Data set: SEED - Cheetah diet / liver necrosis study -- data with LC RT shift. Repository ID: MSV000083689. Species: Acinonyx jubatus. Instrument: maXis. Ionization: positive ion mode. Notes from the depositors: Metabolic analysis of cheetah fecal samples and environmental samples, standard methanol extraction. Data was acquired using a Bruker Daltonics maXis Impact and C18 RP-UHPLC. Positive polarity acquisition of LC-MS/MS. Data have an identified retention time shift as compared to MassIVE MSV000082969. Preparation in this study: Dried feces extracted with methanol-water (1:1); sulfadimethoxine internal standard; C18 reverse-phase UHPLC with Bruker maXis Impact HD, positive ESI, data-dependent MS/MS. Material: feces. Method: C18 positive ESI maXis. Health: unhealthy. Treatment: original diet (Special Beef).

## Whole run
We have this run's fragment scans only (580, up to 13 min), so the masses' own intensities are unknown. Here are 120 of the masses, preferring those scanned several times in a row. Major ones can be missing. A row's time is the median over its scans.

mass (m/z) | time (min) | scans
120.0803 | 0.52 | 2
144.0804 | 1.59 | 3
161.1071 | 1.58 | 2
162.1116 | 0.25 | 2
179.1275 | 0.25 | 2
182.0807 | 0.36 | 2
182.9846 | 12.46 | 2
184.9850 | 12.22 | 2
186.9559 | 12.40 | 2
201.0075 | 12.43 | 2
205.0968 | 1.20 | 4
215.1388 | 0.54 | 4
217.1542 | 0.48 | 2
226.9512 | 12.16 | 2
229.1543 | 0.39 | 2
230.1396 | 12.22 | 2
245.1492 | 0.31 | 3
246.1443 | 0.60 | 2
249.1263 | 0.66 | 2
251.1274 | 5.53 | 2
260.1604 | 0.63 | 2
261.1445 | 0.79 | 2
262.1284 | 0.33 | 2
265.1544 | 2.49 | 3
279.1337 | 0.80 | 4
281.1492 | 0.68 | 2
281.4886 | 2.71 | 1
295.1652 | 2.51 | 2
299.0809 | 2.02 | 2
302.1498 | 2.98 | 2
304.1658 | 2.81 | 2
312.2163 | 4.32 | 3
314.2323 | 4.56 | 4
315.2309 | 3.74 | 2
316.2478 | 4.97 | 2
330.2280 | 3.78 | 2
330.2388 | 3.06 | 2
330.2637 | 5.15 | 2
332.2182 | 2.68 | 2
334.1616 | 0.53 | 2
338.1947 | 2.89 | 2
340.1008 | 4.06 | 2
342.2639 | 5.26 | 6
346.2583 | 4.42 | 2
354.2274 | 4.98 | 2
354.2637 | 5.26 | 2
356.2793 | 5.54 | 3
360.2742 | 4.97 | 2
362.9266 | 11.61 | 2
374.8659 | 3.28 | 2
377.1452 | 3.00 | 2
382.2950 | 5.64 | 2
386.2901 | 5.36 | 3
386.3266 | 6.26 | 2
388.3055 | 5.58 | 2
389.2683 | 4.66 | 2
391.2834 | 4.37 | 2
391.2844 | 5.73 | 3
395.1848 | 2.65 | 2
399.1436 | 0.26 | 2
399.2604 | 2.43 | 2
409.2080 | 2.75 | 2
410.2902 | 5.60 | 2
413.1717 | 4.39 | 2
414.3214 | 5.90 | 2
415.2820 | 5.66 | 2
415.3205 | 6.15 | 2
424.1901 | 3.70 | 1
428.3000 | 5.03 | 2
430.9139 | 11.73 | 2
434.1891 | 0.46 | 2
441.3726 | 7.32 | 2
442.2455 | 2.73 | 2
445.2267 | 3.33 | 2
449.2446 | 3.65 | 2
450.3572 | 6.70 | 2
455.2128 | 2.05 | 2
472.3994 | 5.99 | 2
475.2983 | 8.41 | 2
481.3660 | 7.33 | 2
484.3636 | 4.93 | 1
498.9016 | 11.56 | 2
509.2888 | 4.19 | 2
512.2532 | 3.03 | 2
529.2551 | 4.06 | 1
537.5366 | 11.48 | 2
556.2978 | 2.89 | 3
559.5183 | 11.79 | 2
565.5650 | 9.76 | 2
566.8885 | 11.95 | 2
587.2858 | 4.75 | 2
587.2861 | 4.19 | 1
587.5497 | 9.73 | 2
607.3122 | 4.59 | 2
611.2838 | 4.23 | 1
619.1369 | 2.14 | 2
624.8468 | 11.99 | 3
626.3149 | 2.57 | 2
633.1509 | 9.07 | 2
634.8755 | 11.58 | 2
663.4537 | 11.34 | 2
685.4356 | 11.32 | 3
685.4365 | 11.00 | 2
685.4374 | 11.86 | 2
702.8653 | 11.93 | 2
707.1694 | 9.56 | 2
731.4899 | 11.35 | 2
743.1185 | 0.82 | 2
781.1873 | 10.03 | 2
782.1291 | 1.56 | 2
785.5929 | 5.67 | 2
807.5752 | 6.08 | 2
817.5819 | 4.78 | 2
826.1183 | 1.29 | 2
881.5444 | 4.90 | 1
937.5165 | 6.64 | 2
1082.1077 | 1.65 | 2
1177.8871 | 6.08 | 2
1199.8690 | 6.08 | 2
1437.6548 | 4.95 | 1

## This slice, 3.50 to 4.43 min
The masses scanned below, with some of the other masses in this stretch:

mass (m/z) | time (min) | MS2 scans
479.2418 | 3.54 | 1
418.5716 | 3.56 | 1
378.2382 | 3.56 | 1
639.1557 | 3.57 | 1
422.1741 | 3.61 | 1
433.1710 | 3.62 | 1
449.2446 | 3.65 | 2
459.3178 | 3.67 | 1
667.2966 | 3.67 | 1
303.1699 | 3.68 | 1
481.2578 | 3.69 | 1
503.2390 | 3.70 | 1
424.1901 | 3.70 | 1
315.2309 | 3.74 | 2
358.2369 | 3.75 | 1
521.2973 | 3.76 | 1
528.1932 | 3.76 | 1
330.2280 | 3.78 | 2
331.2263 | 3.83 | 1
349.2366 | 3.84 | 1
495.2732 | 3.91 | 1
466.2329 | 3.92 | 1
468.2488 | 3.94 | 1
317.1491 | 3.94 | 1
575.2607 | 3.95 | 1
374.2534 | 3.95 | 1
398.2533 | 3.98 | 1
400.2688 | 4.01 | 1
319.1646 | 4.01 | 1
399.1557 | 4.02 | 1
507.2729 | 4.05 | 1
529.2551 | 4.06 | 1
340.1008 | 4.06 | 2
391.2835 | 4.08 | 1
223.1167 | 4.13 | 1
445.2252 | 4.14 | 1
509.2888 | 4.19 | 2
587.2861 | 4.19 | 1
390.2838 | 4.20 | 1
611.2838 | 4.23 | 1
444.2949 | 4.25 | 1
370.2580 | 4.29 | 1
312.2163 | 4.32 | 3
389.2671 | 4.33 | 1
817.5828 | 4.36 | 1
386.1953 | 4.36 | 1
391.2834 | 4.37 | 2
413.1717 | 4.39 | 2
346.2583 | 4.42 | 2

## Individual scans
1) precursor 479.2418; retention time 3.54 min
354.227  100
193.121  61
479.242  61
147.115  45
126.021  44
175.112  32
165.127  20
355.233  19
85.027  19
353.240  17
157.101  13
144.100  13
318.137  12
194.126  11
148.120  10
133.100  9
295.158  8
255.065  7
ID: By mass alone: 165.127 C11H17O+, 157.101 C12H13+, 133.100 C10H13+, 85.027 C4H5O2+.

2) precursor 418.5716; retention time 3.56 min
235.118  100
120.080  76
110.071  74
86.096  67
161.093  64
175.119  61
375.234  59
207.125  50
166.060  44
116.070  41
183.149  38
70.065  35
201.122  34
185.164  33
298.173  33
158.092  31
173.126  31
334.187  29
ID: By mass alone: 120.080 C8H10N+, 116.070 C5H10NO2+, 110.071 C5H8N3+, 86.096 C5H12N+, 70.065 C4H8N+.

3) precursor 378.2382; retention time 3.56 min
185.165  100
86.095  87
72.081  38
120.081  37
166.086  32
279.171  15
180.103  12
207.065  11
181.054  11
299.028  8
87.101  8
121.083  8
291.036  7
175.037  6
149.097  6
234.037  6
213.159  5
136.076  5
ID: Ion C20H32N3O4+, likely [M+H]+ of C20H31N3O4; structure open. Confidence 0.97. Likely class: Polypeptides.
Candidates for C20H31N3O4 [M+H]+, with the chance of each:
Val-Leu-Phe, CC(C)CC(NC(=O)C(N)C(C)C)C(=O)NC(Cc1ccccc1)C(=O)O: 19%
Val-Ile-Phe, CCC(C)C(NC(=O)C(N)C(C)C)C(=O)NC(Cc1ccccc1)C(=O)O: 8%
something else: 73%
Assigned peaks:
72.081: C4H10N+
86.095: C5H12N+
120.081: C8H10N+
136.076: C8H10NO+
149.097: C10H13O+
166.086: C9H12NO2+
185.165: C10H21N2O+
207.065: C11H11O4+
213.159: C11H21N2O2+
279.171: C15H23N2O3+ (C5H9NO lost)

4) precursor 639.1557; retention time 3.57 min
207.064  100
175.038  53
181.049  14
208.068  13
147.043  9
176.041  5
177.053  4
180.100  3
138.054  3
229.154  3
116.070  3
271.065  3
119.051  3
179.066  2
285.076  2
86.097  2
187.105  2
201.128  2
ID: The ion is C28H31O17+. Confidence 0.99. Likely class: Organooxygen compounds.
Assigned peaks:
147.043: C9H7O2+
175.038: C10H7O3+
181.049: C9H9O4+
207.064: C11H11O4+

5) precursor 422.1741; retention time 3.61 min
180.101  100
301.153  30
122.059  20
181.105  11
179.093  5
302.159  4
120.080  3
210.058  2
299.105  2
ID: Tentative composition C20H28N3O5S+. Confidence 0.62.
Assigned peaks:
122.059: C7H8NO+
180.101: C10H14NO2+
301.153: C17H21N2O3+

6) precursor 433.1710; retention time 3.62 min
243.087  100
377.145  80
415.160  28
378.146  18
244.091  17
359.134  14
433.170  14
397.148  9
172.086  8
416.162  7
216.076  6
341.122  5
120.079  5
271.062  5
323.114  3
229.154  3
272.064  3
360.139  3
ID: Ion C20H25N4O7+, likely [M+H]+ of C20H24N4O7; structure open. Confidence 0.97.
Candidates for C20H24N4O7 [M+H]+, with the chance of each:
CCC(=O)OC(Cn1c2nc(=O)[nH]c(=O)c-2nc2cc(C)c(C)cc21)C(O)C(O)CO: 12%
CCC(=O)OCC(O)C(O)C(O)Cn1c2nc(=O)[nH]c(=O)c-2nc2cc(C)c(C)cc21 (in silico): 5%
CCC(=O)n1c(=O)nc2n(CC(O)C(O)C(O)CO)c3cc(C)c(C)cc3nc-2c1=O (in silico): 3%
something else: 80%
Assigned peaks:
120.079: C8H10N+
172.086: C10H10N3+
216.076: C11H10N3O2+
243.087: C12H11N4O2+
341.122: C17H17N4O4+ (C3H8O3 lost)
359.134: C17H19N4O5+ (C3H6O2 lost)
377.145: C17H21N4O6+ (C3H4O lost)
397.148: C20H21N4O5+ (2 H2O lost)
415.160: C20H23N4O6+ (H2O lost)
433.170: C20H25N4O7+ precursor

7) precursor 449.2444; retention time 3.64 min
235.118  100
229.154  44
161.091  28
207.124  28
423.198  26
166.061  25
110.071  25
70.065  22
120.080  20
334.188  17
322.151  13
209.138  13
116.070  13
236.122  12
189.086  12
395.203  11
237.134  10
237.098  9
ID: Likely magnesium adduct ion: MgC17H37N4O8+. Confidence 0.81.

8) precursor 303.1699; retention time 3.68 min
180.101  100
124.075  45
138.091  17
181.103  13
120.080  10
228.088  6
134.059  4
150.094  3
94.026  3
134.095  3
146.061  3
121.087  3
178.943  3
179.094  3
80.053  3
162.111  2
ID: Tentative composition C17H23N2O3+. Confidence 0.53.
Assigned peaks:
120.080: C8H10N+
124.075: C7H10NO+
138.091: C8H12NO+
180.101: C10H14NO2+

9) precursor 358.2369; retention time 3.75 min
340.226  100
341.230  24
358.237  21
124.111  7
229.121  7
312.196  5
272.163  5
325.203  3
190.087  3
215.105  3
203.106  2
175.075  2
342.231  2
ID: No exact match. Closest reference: butorphanol, Oc1ccc2c(c1)C13CCCCC1(O)C(C2)N(CC1CCC1)CC3 ([M+H]+ 328.2271), shifted by +30.0106 (+CH2O). (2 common, 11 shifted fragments) So [M+H]+ of C22H31NO3. Treat the relationship as a lead only.
Assigned peaks:
124.111: C8H14N+
175.075: C11H11O2+
190.087: C11H12NO2+
203.106: C13H15O2+
215.105: C14H15O2+
229.121: C15H17O2+
272.163: C17H22NO2+ (C5H10O lost)
312.196: C20H26NO2+ (C2H6O lost)
340.226: C22H30NO2+ (H2O lost)
358.237: C22H32NO3+ precursor

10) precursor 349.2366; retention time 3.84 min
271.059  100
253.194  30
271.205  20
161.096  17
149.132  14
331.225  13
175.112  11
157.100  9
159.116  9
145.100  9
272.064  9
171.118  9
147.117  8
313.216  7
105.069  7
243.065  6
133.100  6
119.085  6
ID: Ion C21H33O4+, likely [M+H]+ of C21H32O4; structure open. Confidence 0.72. Likely class: Steroids and steroid derivatives.
Assigned peaks:
105.069: C8H9+
119.085: C9H11+
133.100: C10H13+
145.100: C11H13+
147.117: C11H15+
149.132: C11H17+
157.100: C12H13+
159.116: C12H15+
161.096: C11H13O+
175.112: C12H15O+
253.194: C19H25+
271.205: C19H27O+ (C2H6O3 lost)
313.216: C21H29O2+ (2 H2O lost)
331.225: C21H31O3+ (H2O lost)

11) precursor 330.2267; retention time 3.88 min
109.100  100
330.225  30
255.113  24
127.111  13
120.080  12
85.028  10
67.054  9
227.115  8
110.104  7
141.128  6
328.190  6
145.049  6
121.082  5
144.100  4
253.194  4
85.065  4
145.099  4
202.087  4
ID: Ion C17H32NO5+, likely [M+H]+ of C17H31NO5; structure open. Confidence 0.76.
Assigned peaks:
67.054: C5H7+
85.028: C4H5O2+
85.065: C5H9O+
109.100: C8H13+
120.080: C8H10N+
127.111: C8H15O+
145.049: C6H9O4+
330.225: C17H32NO5+ precursor

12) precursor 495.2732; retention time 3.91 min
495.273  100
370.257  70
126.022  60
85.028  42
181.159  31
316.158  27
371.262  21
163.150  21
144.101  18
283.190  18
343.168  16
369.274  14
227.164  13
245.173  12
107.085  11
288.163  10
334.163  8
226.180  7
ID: Ion C22H43N2O8S+, likely [M+H]+ of C22H42N2O8S; structure open. Confidence 0.84.
Candidates for C22H42N2O8S [M+H]+, with the chance of each:
C[N+](C)(C)CC(CC(=O)[O-])OC(=O)CCCCCCCCCCCC(=O)NCCS(=O)(=O)O (in silico): 21%
something else: 79%
Assigned peaks:
85.028: C4H5O2+
107.085: C8H11+
126.022: C2H8NO3S+
144.101: C7H14NO2+
226.180: C13H24NO2+
227.164: C13H23O3+
245.173: C13H25O4+
283.190: C16H27O4+
288.163: C14H26NO3S+
316.158: C15H26NO4S+
369.274: C20H37N2O4+
370.257: C20H36NO5+
495.273: C22H43N2O8S+ precursor

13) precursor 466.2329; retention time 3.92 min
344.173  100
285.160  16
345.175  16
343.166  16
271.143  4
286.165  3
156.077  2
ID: Unknown.

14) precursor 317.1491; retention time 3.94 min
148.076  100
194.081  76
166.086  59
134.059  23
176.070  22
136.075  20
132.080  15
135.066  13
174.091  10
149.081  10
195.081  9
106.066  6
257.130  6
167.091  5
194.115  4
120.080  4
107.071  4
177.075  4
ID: Ion C17H21N2O4+, likely [M+H]+ of C17H20N2O4; structure open. Confidence 0.86.
Candidates for C17H20N2O4 [M+H]+, with the chance of each:
Cc1c(C=O)[nH]c(Cc2[nH]c(C=O)c(C)c2CCC(=O)O)c1C (in silico): 13%
Cc1c(C=O)[nH]c(Cc2[nH]c(C=O)c(CCC(=O)O)c2C)c1C (in silico): 3%
something else: 84%
Assigned peaks:
106.066: C7H8N+
120.080: C8H10N+
132.080: C9H10N+
134.059: C8H8NO+
136.075: C8H10NO+
148.076: C9H10NO+
166.086: C9H12NO2+
174.091: C11H12NO+
176.070: C10H10NO2+
194.081: C10H12NO3+

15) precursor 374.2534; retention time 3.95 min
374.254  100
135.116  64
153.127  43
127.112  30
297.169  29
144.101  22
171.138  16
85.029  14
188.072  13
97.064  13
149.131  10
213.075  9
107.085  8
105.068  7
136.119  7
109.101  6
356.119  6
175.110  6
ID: Ion C19H36NO6+, likely [M+H]+ of C19H35NO6; structure open. Confidence 0.79.
Candidates for C19H35NO6 [M+H]+, with the chance of each:
CCCCCC(O)C1CCC(CC(=O)OC(CC(=O)[O-])C[N+](C)(C)C)O1 (in silico): 12%
something else: 88%
Assigned peaks:
97.064: C6H9O+
107.085: C8H11+
109.101: C8H13+
127.112: C8H15O+
135.116: C10H15+
144.101: C7H14NO2+
149.131: C11H17+
153.127: C10H17O+
171.138: C10H19O2+
297.169: C16H25O5+
374.254: C19H36NO6+ precursor

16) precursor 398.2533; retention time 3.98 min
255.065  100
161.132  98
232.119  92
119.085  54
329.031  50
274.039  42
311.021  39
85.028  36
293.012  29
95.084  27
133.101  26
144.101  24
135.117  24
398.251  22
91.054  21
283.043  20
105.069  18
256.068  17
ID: The ion is C21H36NO6+. This scan alone may not settle the call.

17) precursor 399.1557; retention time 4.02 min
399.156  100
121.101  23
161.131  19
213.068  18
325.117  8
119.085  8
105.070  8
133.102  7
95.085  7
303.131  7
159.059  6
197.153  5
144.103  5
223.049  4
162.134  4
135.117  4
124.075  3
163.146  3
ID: Tentative composition C21H28KO5+. Confidence 0.66.
Assigned peaks:
95.085: C7H11+
105.070: C8H9+
119.085: C9H11+
121.101: C9H13+
197.153: C12H21O2+
213.068: C12H14KO+
399.156: C21H28KO5+ precursor

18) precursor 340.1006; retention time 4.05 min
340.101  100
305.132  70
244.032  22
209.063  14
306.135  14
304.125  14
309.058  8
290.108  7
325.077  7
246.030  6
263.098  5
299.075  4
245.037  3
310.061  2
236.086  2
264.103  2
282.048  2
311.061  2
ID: Ion C19H16ClFN3+, likely [M+H]+ of C19H15ClFN3; structure open. Confidence 0.98.
Candidates for C19H15ClFN3 [M+H]+, with the chance of each:
Cc1nc(C)n2c1CN=C(c1ccccc1F)c1cc(Cl)ccc1-2: 13%
Cc1nc2n(c1C)-c1ccc(Cl)cc1C(c1ccccc1F)=NC2: 4%
something else: 83%
Assigned peaks:
209.063: C14H8FN+•
244.032: C14H8ClFN+ (C5H8N2 lost)
263.098: C17H12FN2+ (C2H4ClN lost)
290.108: C18H13FN3+ (CH3Cl lost)
304.125: C19H15FN3+ (HCl lost)
305.132: C19H16FN3+•
309.058: C18H11ClFN2+ (CH5N lost)
340.101: C19H16ClFN3+ precursor

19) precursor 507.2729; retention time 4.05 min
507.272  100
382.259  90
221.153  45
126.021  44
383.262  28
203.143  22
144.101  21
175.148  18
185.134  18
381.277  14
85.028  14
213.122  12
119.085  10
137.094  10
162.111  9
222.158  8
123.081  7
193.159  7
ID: Tentative composition C23H43N2O8S+. Confidence 0.51.
Assigned peaks:
85.028: C4H5O2+
119.085: C9H11+
123.081: C8H11O+
126.021: C2H8NO3S+
144.101: C7H14NO2+
162.111: C7H16NO3+
175.148: C13H19+
203.143: C14H19O+
213.122: C10H17N2O3+
221.153: C14H21O2+
382.259: C21H36NO5+
507.272: C23H43N2O8S+ precursor

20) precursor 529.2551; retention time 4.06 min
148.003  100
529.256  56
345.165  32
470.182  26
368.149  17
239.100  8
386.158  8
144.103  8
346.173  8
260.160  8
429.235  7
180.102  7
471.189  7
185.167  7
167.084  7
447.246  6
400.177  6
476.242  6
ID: Tentative composition C23H42N2NaO8S+. Confidence 0.65.
Assigned peaks:
180.102: C10H14NO2+
239.100: C9H16N2NaO4+
368.149: C16H27NNaO5S+
470.182: C20H33NNaO8S+ (C3H9N lost)
529.256: C23H42N2NaO8S+ precursor

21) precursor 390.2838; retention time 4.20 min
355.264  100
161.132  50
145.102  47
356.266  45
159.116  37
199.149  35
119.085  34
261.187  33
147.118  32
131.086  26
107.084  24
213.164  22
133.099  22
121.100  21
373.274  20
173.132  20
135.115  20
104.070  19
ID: Tentative composition C20H40NO6+. This ion alone may not settle the call.

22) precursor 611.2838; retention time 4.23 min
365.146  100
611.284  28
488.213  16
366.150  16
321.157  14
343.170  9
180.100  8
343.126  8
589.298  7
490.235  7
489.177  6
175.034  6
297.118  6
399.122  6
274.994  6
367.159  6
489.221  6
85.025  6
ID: Ion C33H40N4NaO6+, likely [M+Na]+ of C33H40N4O6; structure open. Confidence 0.94. Likely class: Tetrapyrroles and derivatives.
Candidates for C33H40N4O6 [M+Na]+, with the chance of each:
C=CC1=C(C)C(CC2=NC(=Cc3[nH]c(CC4NC(=O)C(C)=C4CC)c(C)c3CCC(=O)O)C(CCC(=O)O)=C2C)NC1=O: 42%
something else: 58%
Assigned peaks:
85.025: C2H6NaO2+
175.034: C5H7N2O5+
297.118: C12H17N4O5+
343.126: C16H20N2NaO5+
343.170: C24H23O2+
399.122: C25H19O5+
488.213: C26H31N3NaO5+
489.177: C26H25N4O6+
611.284: C33H40N4NaO6+ precursor

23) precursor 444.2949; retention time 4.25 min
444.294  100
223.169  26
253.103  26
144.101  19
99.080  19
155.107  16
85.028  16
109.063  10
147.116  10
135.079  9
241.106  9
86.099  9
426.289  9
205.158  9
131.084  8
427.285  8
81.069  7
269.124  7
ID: Tentative composition C23H42NO7+. Confidence 0.52.
Assigned peaks:
81.069: C6H9+
85.028: C4H5O2+
99.080: C6H11O+
131.084: C10H11+
144.101: C7H14NO2+
147.116: C11H15+
155.107: C9H15O2+
205.158: C14H21O+
223.169: C14H23O2+
241.106: C12H17O5+
269.124: C13H19NO5+•

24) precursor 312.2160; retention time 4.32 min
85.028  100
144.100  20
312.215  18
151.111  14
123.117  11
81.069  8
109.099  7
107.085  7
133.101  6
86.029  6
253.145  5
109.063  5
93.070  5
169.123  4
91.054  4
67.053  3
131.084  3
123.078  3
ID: The ion is C17H30NO4+. Confidence 1.00. Likely class: Fatty Acyls.
Assigned peaks:
81.069: C6H9+
85.028: C4H5O2+
93.070: C7H9+
107.085: C8H11+
123.117: C9H15+
133.101: C10H13+
151.111: C10H15O+
312.215: C17H30NO4+ precursor

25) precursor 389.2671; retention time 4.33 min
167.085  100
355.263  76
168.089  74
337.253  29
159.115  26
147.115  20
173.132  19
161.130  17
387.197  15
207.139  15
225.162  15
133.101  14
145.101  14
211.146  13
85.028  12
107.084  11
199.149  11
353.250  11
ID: Tentative composition C24H37O4+.

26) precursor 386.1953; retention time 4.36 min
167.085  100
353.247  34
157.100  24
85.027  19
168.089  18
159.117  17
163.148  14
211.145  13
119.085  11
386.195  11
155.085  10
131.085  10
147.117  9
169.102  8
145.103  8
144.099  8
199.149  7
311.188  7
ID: Tentative composition C22H28NO5+. Confidence 0.54.
Assigned peaks:
85.027: C4H5O2+
119.085: C9H11+
131.085: C10H11+
147.117: C11H15+
155.085: C12H11+
157.100: C12H13+
163.148: C12H19+
167.085: C13H11+
386.195: C22H28NO5+ precursor

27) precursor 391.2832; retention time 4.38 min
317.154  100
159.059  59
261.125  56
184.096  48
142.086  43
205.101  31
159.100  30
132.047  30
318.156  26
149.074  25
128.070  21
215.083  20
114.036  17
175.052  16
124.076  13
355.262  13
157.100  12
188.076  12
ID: Neutral losses: 2 H2O to 355.262. By mass alone: 142.086 C7H12NO2+, 124.076 C7H10NO+.

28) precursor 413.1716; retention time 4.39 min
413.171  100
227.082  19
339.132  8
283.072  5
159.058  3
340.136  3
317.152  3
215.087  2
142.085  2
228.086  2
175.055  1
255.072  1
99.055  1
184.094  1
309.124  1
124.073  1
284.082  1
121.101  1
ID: By mass alone: 121.101 C9H13+, 99.055 C4H7N2O+.

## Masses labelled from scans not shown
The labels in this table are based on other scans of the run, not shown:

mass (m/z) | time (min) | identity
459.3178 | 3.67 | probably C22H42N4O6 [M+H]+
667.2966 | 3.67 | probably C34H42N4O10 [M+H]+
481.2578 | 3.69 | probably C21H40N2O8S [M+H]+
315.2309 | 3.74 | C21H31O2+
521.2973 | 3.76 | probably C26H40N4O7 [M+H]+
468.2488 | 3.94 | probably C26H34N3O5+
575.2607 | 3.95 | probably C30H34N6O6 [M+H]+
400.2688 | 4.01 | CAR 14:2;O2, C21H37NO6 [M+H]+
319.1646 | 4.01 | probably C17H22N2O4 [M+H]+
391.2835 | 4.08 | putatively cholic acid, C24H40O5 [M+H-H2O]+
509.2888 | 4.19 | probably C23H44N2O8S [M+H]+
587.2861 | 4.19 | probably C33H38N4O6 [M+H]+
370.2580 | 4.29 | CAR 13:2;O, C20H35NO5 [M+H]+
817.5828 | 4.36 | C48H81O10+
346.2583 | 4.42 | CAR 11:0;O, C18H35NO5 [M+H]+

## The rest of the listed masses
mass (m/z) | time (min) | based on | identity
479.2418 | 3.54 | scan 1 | no label
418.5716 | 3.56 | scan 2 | no label
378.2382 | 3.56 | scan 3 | probably C20H31N3O4 [M+H]+
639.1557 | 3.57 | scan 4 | C28H31O17+
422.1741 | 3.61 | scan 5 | tentatively C20H28N3O5S+
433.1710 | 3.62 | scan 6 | probably C20H24N4O7 [M+H]+
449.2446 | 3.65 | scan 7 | probably a magnesium adduct ion
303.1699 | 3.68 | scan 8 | tentatively C17H23N2O3+
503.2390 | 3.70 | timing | probably [M+Na]+ of the molecule that gives 481.2578 (C21H40N2O8S)
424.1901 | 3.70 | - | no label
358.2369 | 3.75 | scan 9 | probably C22H31NO3 [M+H]+
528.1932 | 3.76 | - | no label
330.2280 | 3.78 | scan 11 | probably C17H31NO5 [M+H]+
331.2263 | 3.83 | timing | probably [M+H-H2O]+ of the molecule that gives 349.2366 (C21H32O4)
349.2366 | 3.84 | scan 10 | probably C21H32O4 [M+H]+
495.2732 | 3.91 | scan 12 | probably C22H42N2O8S [M+H]+
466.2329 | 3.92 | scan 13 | no label
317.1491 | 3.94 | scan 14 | probably C17H20N2O4 [M+H]+
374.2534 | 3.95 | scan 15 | probably C19H35NO6 [M+H]+
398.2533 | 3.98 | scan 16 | probably C21H36NO6+
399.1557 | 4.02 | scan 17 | tentatively C21H28KO5+
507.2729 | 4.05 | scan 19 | tentatively C23H43N2O8S+
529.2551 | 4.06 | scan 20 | tentatively C23H42N2NaO8S+
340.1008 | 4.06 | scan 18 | probably C19H15ClFN3 [M+H]+
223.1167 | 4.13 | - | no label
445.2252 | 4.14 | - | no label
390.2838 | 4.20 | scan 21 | tentatively C20H40NO6+
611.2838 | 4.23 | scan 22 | probably C33H40N4O6 [M+Na]+
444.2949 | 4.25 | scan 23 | tentatively C23H42NO7+
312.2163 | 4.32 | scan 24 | C17H30NO4+
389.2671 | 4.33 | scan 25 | tentatively C24H37O4+
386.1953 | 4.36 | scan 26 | tentatively C22H28NO5+
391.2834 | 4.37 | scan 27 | no label
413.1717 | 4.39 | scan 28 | no label

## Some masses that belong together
- At 3.69 min, 2 masses probably come from one molecule, C21H40N2O8S: 481.2578 [M+H]+ and 503.2390 [M+Na]+.
- At 3.84 min, 2 masses probably come from one molecule, C21H32O4: 349.2366 [M+H]+ and 331.2263 [M+H-H2O]+.